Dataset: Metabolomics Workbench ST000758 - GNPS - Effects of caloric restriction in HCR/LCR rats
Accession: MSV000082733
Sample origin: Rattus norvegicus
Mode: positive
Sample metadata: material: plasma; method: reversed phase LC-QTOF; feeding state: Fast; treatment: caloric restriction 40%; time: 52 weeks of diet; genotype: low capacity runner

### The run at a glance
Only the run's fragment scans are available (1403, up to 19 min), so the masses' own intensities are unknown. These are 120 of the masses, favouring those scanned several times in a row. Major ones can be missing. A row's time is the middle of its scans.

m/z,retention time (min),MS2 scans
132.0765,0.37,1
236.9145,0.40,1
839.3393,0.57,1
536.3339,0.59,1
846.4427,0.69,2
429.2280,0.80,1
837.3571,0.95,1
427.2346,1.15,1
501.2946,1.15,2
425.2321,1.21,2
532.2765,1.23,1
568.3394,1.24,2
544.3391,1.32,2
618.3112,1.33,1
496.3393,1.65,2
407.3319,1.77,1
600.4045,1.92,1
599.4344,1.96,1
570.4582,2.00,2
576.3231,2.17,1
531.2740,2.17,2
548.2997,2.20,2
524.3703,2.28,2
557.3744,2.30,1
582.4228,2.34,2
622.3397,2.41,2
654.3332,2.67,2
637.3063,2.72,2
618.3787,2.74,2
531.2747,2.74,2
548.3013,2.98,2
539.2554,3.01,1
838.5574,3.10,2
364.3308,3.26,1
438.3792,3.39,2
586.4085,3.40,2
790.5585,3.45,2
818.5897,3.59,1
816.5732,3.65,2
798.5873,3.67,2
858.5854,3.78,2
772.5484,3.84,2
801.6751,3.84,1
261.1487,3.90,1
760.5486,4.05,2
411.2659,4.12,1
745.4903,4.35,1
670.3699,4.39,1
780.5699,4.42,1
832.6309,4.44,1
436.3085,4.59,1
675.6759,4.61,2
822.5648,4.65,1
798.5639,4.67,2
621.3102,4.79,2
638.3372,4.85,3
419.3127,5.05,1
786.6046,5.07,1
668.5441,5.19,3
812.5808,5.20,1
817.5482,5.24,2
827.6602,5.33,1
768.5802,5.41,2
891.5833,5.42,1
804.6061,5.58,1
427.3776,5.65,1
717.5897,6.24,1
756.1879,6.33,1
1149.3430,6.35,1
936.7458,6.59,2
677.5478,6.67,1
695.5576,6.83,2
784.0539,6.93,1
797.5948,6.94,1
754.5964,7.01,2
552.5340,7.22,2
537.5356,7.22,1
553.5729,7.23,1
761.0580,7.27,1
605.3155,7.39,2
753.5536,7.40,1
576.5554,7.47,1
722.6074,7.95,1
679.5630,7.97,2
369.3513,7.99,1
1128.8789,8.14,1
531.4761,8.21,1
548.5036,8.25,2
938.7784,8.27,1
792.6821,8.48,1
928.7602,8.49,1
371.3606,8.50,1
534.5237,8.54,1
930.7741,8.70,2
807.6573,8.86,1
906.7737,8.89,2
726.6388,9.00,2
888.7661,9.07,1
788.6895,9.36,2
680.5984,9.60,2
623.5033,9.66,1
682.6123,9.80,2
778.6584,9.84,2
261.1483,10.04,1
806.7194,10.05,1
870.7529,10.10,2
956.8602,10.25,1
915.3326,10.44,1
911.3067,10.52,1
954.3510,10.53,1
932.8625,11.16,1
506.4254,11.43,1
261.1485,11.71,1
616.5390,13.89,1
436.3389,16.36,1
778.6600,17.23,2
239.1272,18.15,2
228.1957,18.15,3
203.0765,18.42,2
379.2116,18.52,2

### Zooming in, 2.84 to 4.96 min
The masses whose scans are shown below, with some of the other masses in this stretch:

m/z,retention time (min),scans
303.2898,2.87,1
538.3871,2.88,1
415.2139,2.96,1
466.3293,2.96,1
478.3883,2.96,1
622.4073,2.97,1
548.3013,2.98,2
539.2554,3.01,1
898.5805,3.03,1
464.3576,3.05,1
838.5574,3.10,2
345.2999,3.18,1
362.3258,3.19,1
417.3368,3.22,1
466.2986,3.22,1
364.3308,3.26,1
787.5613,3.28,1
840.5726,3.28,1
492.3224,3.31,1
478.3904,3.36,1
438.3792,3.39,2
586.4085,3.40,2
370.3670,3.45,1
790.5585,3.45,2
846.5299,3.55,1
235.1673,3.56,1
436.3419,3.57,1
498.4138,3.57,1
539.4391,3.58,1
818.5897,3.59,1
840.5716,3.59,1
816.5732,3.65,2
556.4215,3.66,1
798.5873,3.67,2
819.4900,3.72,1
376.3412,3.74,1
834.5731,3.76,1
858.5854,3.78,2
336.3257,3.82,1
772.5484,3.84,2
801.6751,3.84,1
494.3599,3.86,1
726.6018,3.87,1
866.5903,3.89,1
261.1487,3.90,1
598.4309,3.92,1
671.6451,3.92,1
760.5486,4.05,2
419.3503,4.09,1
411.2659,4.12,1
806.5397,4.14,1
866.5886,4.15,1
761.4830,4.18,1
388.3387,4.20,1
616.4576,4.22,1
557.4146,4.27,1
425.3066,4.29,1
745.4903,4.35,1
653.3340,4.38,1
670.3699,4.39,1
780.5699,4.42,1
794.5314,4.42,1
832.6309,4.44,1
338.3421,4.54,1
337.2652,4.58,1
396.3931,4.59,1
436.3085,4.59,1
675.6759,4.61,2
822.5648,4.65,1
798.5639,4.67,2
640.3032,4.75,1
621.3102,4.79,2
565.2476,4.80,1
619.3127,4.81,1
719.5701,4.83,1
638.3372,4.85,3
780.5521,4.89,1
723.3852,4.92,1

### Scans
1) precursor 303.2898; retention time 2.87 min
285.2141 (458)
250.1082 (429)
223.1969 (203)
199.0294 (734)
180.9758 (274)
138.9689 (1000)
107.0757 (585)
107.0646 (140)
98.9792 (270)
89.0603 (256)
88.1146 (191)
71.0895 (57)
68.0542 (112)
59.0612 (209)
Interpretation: Low-mass fragments fit 89.0603 C4H9O2+, 59.0612 C2H7N2+.

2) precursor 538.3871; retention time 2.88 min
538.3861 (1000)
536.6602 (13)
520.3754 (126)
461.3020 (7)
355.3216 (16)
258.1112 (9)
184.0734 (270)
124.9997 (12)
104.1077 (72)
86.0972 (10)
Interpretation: Lipid: LPC 19:0 (C27H56NO7P, [M+H]+).
Assigned peaks: 538.3861 = C27H57NO7P+ precursor; 520.3754 = C27H55NO6P+ (H2O lost); 355.3216 = C22H43O3+; 184.0734 = C5H15NO4P+; 124.9997 = C2H6O4P+; 104.1077 = C5H14NO+

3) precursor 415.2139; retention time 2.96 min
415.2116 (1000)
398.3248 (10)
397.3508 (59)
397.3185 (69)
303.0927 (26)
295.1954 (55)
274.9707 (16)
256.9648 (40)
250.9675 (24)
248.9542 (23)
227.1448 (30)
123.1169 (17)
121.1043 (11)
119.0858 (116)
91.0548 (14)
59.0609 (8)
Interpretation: Low-mass fragments fit 123.1169 C9H15+, 119.0858 C9H11+, 91.0548 C7H7+, 59.0609 C2H7N2+.

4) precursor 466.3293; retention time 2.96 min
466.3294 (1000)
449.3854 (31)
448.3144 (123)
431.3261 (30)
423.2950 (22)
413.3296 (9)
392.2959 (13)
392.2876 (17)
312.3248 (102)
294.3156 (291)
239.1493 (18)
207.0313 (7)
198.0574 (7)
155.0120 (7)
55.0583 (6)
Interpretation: Ion formula probably C23H49NO6P+. The call may need more than this one scan. Confidence 0.71.
Assigned peaks: 466.3294 = C23H49NO6P+ precursor; 294.3156 = C20H40N+

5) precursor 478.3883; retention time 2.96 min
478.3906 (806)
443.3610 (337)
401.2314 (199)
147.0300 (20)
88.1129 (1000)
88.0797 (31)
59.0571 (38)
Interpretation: Ion formula probably C29H52NO4+. Confidence 0.71.
Assigned peaks: 478.3906 = C29H52NO4+ precursor; 88.1129 = C5H14N+

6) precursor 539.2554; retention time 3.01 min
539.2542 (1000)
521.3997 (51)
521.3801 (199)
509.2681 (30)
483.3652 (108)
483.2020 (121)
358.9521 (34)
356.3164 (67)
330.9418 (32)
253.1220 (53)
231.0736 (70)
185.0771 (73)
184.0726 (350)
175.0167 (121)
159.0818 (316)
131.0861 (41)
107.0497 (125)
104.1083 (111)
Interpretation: Low-mass fragments fit 131.0861 C10H11+, 107.0497 C7H7O+.

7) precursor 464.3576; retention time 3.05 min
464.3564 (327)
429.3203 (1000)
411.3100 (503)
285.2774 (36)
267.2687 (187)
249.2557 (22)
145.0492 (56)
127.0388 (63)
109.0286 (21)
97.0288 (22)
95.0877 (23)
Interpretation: C24H50NO7+; most likely C24H46O7 as [M+NH4]+. No structure assigned. Confidence 0.99.
Assigned peaks: 464.3564 = C24H50NO7+ precursor; 429.3203 = C24H45O6+ (H2O + NH3 lost); 411.3100 = C24H43O5+ (2 H2O + NH3 lost); 267.2687 = C18H35O+; 145.0492 = C6H9O4+; 127.0388 = C6H7O3+
Ranked candidates for C24H46O7 [M+NH4]+: CCCCCCCCCCCCCCCCCC(=O)OCC1OC(O)C(O)C(O)C1O: 0.21; CCCCCCCCCCCCCCCCCC(=O)OC1C(O)OC(CO)C(O)C1O: 0.05; CCCCCCCCCCCCCCCCCC(=O)OC1C(O)C(O)OC(CO)C1O: 0.04; CCCCCCCCCCCCCCCCCC(=O)OC1C(O)C(O)C(O)C(O)C1O: 0.04; CCCCCCCCCCCCCCCCCC(=O)OCC(O)C(O)C(O)C(O)C=O: 0.03; other: 0.63

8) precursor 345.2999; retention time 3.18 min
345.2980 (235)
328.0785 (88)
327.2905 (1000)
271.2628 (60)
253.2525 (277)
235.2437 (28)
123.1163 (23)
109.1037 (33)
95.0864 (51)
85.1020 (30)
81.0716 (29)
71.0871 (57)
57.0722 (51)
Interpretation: Composition C20H41O4+; not identified further. Confidence 1.00. Class: Glycerolipids.
Assigned peaks: 345.2980 = C20H41O4+ precursor; 327.2905 = C20H39O3+ (H2O lost); 271.2628 = C17H35O2+ (C3H6O2 lost); 253.2525 = C17H33O+ (C3H8O3 lost); 95.0864 = C7H11+

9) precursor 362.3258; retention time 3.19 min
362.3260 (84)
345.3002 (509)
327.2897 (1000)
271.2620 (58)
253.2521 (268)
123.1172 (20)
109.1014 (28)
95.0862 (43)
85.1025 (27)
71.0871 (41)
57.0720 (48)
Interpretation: Probably MG 17:0, C20H40O4, as [M+NH4]+. Confidence 0.83.
Assigned peaks: 362.3260 = C20H44NO4+ precursor; 345.3002 = C20H41O4+ (NH3 lost); 327.2897 = C20H39O3+ (H2O + NH3 lost); 253.2521 = C17H33O+; 95.0862 = C7H11+

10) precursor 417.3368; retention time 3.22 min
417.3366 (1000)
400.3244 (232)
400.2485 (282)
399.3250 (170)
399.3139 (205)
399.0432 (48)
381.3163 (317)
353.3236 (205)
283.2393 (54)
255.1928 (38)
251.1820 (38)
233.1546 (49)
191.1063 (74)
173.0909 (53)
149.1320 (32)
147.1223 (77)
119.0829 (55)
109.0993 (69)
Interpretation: C27H45O3+; most likely C27H44O3 as [M+H]+. No structure assigned.

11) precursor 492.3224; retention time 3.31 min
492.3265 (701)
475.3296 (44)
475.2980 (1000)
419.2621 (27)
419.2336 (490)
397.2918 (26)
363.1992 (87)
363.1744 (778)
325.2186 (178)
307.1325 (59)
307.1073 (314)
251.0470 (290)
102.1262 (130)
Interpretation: C28H47NO4P+; most likely C28H43O4P as [M+NH4]+. No structure assigned. Confidence 0.93. Class: Organic phosphoric acids and derivatives.
Assigned peaks: 492.3265 = C28H47NO4P+ precursor; 475.2980 = C28H44O4P+ (NH3 lost); 419.2336 = C24H36O4P+ (C4H11N lost); 363.1744 = C20H28O4P+; 251.0470 = C12H12O4P+
Ranked candidates for C28H43O4P [M+NH4]+: bis(2,4-ditert-butylphenyl) hydrogen phosphate, CC(C)(C)c1ccc(OP(=O)(O)Oc2ccc(C(C)(C)C)cc2C(C)(C)C)c(C(C)(C)C)c1: 0.61; other: 0.39

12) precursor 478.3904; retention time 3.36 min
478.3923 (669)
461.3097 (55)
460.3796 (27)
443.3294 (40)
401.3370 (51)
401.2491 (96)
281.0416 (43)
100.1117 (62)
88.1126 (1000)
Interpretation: Composition C29H52NO4+; not identified further. Confidence 0.97.
Assigned peaks: 478.3923 = C29H52NO4+ precursor; 100.1117 = C6H14N+; 88.1126 = C5H14N+

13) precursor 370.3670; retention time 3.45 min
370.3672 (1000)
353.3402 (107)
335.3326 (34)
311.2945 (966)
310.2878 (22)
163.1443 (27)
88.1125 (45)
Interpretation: Composition C23H48NO2+; not identified further. Confidence 1.00.
Assigned peaks: 370.3672 = C23H48NO2+ precursor; 353.3402 = C23H45O2+ (NH3 lost); 311.2945 = C20H39O2+ (C3H9N lost); 88.1125 = C5H14N+

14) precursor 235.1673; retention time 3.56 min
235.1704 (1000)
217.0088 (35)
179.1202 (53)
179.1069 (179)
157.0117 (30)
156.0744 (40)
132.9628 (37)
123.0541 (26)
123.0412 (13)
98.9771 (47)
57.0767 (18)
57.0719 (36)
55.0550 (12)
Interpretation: Ion formula probably C15H23O2+. The call may need more than this one scan.

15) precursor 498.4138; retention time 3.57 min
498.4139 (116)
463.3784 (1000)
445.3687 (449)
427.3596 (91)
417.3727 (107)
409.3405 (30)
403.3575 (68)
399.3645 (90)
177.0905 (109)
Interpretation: C29H56NO5+; most likely C29H52O5 as [M+NH4]+. No structure assigned. Confidence 0.97.
Assigned peaks: 498.4139 = C29H56NO5+ precursor; 463.3784 = C29H51O4+ (H2O + NH3 lost); 445.3687 = C29H49O3+ (2 H2O + NH3 lost); 427.3596 = C29H47O2+; 417.3727 = C28H49O2+; 403.3575 = C27H47O2+; 399.3645 = C28H47O+; 177.0905 = C11H13O2+

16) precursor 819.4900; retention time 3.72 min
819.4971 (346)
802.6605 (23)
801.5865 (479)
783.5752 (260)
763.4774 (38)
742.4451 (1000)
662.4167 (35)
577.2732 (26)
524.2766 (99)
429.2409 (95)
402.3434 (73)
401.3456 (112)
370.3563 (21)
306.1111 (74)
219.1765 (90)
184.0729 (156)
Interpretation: Ion formula probably C44H77KO9P+. Another ion of the same compound would help confirm this.

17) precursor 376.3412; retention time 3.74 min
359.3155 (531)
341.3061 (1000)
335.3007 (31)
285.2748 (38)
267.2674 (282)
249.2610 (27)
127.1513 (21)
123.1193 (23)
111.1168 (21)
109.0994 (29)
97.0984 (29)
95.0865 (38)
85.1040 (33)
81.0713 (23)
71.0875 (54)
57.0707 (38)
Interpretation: C21H46NO4+; most likely C21H42O4 as [M+NH4]+. No structure assigned. Confidence 1.00. Class: Glycerolipids.
Assigned peaks: 359.3155 = C21H43O4+ (NH3 lost); 341.3061 = C21H41O3+ (H2O + NH3 lost); 267.2674 = C18H35O+

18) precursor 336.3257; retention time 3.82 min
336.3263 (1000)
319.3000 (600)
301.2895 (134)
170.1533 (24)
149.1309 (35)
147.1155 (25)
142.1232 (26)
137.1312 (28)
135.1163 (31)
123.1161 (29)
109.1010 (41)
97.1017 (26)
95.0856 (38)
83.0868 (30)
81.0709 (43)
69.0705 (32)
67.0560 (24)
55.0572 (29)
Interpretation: Composition C22H42NO+; not identified further. Confidence 0.96.
Assigned peaks: 336.3263 = C22H42NO+ precursor; 319.3000 = C22H39O+ (NH3 lost); 301.2895 = C22H37+ (H2O + NH3 lost); 170.1533 = C10H20NO+; 142.1232 = C8H16NO+; 135.1163 = C10H15+; 123.1161 = C9H15+; 109.1010 = C8H13+; 97.1017 = C7H13+; 95.0856 = C7H11+; 81.0709 = C6H9+; 69.0705 = C5H9+

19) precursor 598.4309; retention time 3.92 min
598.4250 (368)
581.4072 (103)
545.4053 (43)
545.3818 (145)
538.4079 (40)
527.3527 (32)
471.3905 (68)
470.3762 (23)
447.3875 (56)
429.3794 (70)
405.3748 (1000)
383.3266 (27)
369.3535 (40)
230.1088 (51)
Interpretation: C33H60NO8+; most likely C33H56O8 as [M+NH4]+. No structure assigned. Confidence 0.93.
Assigned peaks: 581.4072 = C33H57O8+ (NH3 lost); 545.4053 = C30H57O8+ (C3H3N lost); 545.3818 = C33H53O6+ (2 H2O + NH3 lost); 405.3748 = C27H49O2+; 369.3535 = C27H45+
Ranked candidates for C33H56O8 [M+NH4]+: CCCCCCCCCCCCCCCCCCCCCc1cc(O)cc(OC2OC(C(=O)O)C(O)C(O)C2O)c1 (in silico): 0.21; other: 0.79

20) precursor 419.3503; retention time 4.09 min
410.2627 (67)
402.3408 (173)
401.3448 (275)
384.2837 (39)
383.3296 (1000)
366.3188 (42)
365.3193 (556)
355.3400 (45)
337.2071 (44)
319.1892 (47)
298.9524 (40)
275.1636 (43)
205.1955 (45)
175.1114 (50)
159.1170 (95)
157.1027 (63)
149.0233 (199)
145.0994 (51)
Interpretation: Tentative formulas, best first: C27H47O3+ 0.59. Assuming C27H47O3+: fragment formulas: 383.3296 C27H43O+, 365.3193 C27H41+, 205.1955 C15H25+, 175.1114 C12H15O+, 159.1170 C12H15+. Neutral losses: 2 H2O to 383.3296, 3 H2O to 365.3193.

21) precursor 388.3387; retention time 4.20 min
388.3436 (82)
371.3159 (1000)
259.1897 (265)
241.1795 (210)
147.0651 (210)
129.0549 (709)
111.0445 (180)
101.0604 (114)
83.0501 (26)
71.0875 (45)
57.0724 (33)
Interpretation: Ion formula probably C22H46NO4+. Confidence 0.79.
Assigned peaks: 388.3436 = C22H46NO4+ precursor; 371.3159 = C22H43O4+ (NH3 lost); 259.1897 = C14H27O4+; 147.0651 = C6H11O4+; 129.0549 = C6H9O3+; 111.0445 = C6H7O2+; 101.0604 = C5H9O2+
Ranked candidates for C22H42O4 [M+NH4]+: Di(2-ethylhexyl) adipate, CCCCC(CC)COC(=O)CCCCC(=O)OCC(CC)CCCC: 0.20; Dioctyl adipate, CCCCCCCCOC(=O)CCCCC(=O)OCCCCCCCC: 0.08; other: 0.72

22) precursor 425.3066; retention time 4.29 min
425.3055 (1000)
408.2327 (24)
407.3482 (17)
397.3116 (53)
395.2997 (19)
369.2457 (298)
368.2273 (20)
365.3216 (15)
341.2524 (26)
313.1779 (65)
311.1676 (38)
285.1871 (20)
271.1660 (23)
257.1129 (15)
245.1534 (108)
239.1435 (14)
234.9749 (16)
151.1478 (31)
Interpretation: Ion formula probably C28H41O3+. This scan alone may not settle the call.

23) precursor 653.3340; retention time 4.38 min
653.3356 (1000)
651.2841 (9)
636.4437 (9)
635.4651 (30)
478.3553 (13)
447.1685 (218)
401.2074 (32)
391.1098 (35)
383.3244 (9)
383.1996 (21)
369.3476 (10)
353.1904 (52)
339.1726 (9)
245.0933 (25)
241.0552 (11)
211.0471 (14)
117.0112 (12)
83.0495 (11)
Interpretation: Ion formula probably C34H55O8P2+. Confidence 0.57.
Assigned peaks: 653.3356 = C34H55O8P2+ precursor; 447.1685 = C20H33O7P2+; 391.1098 = C16H25O7P2+; 383.1996 = C20H32O5P+; 353.1904 = C26H25O+; 245.0933 = C11H18O4P+; 83.0495 = C5H7O+

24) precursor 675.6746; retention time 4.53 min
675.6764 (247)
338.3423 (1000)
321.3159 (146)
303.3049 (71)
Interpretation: Composition C44H87N2O2+; not identified further. Confidence 0.98.
Assigned peaks: 675.6764 = C44H87N2O2+ precursor; 338.3423 = C22H44NO+; 321.3159 = C22H41O+; 303.3049 = C22H39+

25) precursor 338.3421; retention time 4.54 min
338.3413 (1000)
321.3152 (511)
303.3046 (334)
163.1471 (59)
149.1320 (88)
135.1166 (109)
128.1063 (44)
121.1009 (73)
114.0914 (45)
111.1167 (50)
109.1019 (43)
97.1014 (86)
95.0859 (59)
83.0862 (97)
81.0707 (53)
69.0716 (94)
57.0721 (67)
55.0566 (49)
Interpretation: Composition C22H44NO+; not identified further. Confidence 1.00. Class: Fatty Acyls.
Assigned peaks: 338.3413 = C22H44NO+ precursor; 321.3152 = C22H41O+ (NH3 lost); 303.3046 = C22H39+ (H2O + NH3 lost); 149.1320 = C11H17+; 135.1166 = C10H15+; 128.1063 = C7H14NO+; 121.1009 = C9H13+; 114.0914 = C6H12NO+; 111.1167 = C8H15+; 109.1019 = C8H13+; 97.1014 = C7H13+; 95.0859 = C7H11+; 83.0862 = C6H11+; 81.0707 = C6H9+

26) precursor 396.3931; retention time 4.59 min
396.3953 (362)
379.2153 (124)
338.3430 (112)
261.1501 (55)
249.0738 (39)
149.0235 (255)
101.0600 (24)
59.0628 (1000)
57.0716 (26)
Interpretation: Ion formula probably C24H50N3O+. Another ion of the same compound would help confirm this. Some main peaks are unassigned, so the spectrum may be mixed.

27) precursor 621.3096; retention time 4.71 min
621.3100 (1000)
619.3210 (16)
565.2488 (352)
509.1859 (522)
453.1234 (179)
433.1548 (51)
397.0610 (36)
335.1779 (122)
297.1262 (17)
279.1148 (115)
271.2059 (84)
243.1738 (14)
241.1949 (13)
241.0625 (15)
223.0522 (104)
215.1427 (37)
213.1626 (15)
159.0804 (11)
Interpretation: C33H51O7P2+; most likely C33H50O7P2 as [M+H]+. No structure assigned. Confidence 0.95. Class: Benzene and substituted derivatives.
Assigned peaks: 621.3100 = C33H51O7P2+ precursor; 565.2488 = C29H43O7P2+ (C4H8 lost); 509.1859 = C25H35O7P2+; 453.1234 = C21H27O7P2+; 433.1548 = C19H31O7P2+; 397.0610 = C17H19O7P2+; 335.1779 = C19H28O3P+; 279.1148 = C15H20O3P+; 271.2059 = C19H27O+; 223.0522 = C11H12O3P+; 215.1427 = C15H19O+

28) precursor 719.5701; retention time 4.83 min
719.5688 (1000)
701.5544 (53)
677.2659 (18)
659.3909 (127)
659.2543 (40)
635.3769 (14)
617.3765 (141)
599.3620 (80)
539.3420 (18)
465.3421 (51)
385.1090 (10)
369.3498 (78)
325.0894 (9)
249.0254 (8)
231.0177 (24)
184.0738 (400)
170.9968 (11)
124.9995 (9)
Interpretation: Ion formula probably C39H80N2O7P+. This scan alone may not settle the call.

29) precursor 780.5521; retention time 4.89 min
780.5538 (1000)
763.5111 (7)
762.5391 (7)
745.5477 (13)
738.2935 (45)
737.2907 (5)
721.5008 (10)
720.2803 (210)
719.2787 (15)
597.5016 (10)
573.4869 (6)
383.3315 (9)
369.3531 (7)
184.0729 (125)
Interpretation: Lipid: PC 36:5 (C44H78NO8P, [M+H]+).
Assigned peaks: 780.5538 = C44H79NO8P+ precursor; 383.3315 = C27H43O+; 184.0729 = C5H15NO4P+

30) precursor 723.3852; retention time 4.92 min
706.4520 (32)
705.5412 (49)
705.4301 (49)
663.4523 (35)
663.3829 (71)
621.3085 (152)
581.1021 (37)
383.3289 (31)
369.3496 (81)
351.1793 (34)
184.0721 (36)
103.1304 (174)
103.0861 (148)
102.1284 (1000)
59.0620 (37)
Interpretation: Low-mass fragments fit 103.0861 C4H11N2O+, 102.1284 C6H16N+.

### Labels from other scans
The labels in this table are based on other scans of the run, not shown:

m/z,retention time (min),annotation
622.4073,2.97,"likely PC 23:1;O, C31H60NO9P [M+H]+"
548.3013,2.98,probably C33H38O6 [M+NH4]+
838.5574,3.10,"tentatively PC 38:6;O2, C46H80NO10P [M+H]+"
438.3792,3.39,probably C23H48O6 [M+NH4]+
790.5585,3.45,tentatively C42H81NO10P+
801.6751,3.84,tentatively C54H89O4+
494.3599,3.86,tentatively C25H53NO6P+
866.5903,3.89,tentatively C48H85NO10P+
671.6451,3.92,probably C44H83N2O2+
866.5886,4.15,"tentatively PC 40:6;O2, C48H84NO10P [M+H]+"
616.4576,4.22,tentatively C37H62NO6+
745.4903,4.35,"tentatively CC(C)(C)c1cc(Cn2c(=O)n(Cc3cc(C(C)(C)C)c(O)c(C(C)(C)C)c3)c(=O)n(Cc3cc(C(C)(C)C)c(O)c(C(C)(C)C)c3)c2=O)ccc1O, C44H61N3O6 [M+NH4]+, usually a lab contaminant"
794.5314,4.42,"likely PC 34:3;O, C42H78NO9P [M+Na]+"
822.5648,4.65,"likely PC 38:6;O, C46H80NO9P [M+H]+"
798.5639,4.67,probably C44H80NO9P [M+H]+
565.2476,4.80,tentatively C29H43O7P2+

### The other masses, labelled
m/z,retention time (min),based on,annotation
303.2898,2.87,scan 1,not assigned
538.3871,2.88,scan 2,"LPC 19:0, C27H56NO7P [M+H]+"
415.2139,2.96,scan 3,not assigned
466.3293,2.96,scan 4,tentatively C23H49NO6P+
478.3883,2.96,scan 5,tentatively C29H52NO4+
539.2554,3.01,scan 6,not assigned
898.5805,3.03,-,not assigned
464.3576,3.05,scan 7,probably C24H46O7 [M+NH4]+
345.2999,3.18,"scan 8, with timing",probably [M+H]+ of the molecule that gives 362.3258 (likely MG 17:0)
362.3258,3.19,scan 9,"likely MG 17:0, C20H40O4 [M+NH4]+"
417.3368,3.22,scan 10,probably C27H44O3 [M+H]+
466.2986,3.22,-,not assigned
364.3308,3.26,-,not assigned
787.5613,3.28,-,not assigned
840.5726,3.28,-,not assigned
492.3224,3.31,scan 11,probably C28H43O4P [M+NH4]+
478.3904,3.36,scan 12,C29H52NO4+
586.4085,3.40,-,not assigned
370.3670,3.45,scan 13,C23H48NO2+
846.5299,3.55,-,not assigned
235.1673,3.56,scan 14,tentatively C15H23O2+
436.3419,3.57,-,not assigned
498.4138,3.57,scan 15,probably C29H52O5 [M+NH4]+
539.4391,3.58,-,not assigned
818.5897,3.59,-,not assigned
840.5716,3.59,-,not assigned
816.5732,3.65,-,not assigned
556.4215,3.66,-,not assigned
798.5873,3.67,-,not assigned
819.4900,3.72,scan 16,tentatively C44H77KO9P+
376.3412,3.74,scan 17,probably C21H42O4 [M+NH4]+
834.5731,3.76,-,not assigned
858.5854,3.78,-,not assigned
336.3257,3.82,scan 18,C22H42NO+
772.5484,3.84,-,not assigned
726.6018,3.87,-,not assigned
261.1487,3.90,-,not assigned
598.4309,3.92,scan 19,probably C33H56O8 [M+NH4]+
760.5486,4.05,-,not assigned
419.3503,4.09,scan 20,not assigned
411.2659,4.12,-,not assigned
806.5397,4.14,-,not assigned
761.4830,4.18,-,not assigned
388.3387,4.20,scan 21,tentatively C22H46NO4+
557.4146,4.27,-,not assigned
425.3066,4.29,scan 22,tentatively C28H41O3+
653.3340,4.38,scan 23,tentatively C34H55O8P2+
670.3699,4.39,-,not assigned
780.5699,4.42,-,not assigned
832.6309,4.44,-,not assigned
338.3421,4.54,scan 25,C22H44NO+
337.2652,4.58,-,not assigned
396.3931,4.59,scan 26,tentatively C24H50N3O+ (the spectrum may be mixed)
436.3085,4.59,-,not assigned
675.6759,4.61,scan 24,C44H87N2O2+
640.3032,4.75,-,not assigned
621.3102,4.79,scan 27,probably C33H50O7P2 [M+H]+
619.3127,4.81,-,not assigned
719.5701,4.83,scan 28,tentatively C39H80N2O7P+
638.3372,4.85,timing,probably [M+NH4]+ of the molecule that gives 621.3102 (C33H50O7P2)
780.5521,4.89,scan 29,"PC 36:5, C44H78NO8P [M+H]+"
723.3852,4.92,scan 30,not assigned

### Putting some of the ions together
- At 3.19 min, 2 masses probably come from one molecule, likely MG 17:0 (C20H40O4): 362.3258 [M+NH4]+ and 345.2999 [M+H]+.
- At 4.79 min, 2 masses probably come from one molecule, C33H50O7P2: 621.3102 [M+H]+ and 638.3372 [M+NH4]+.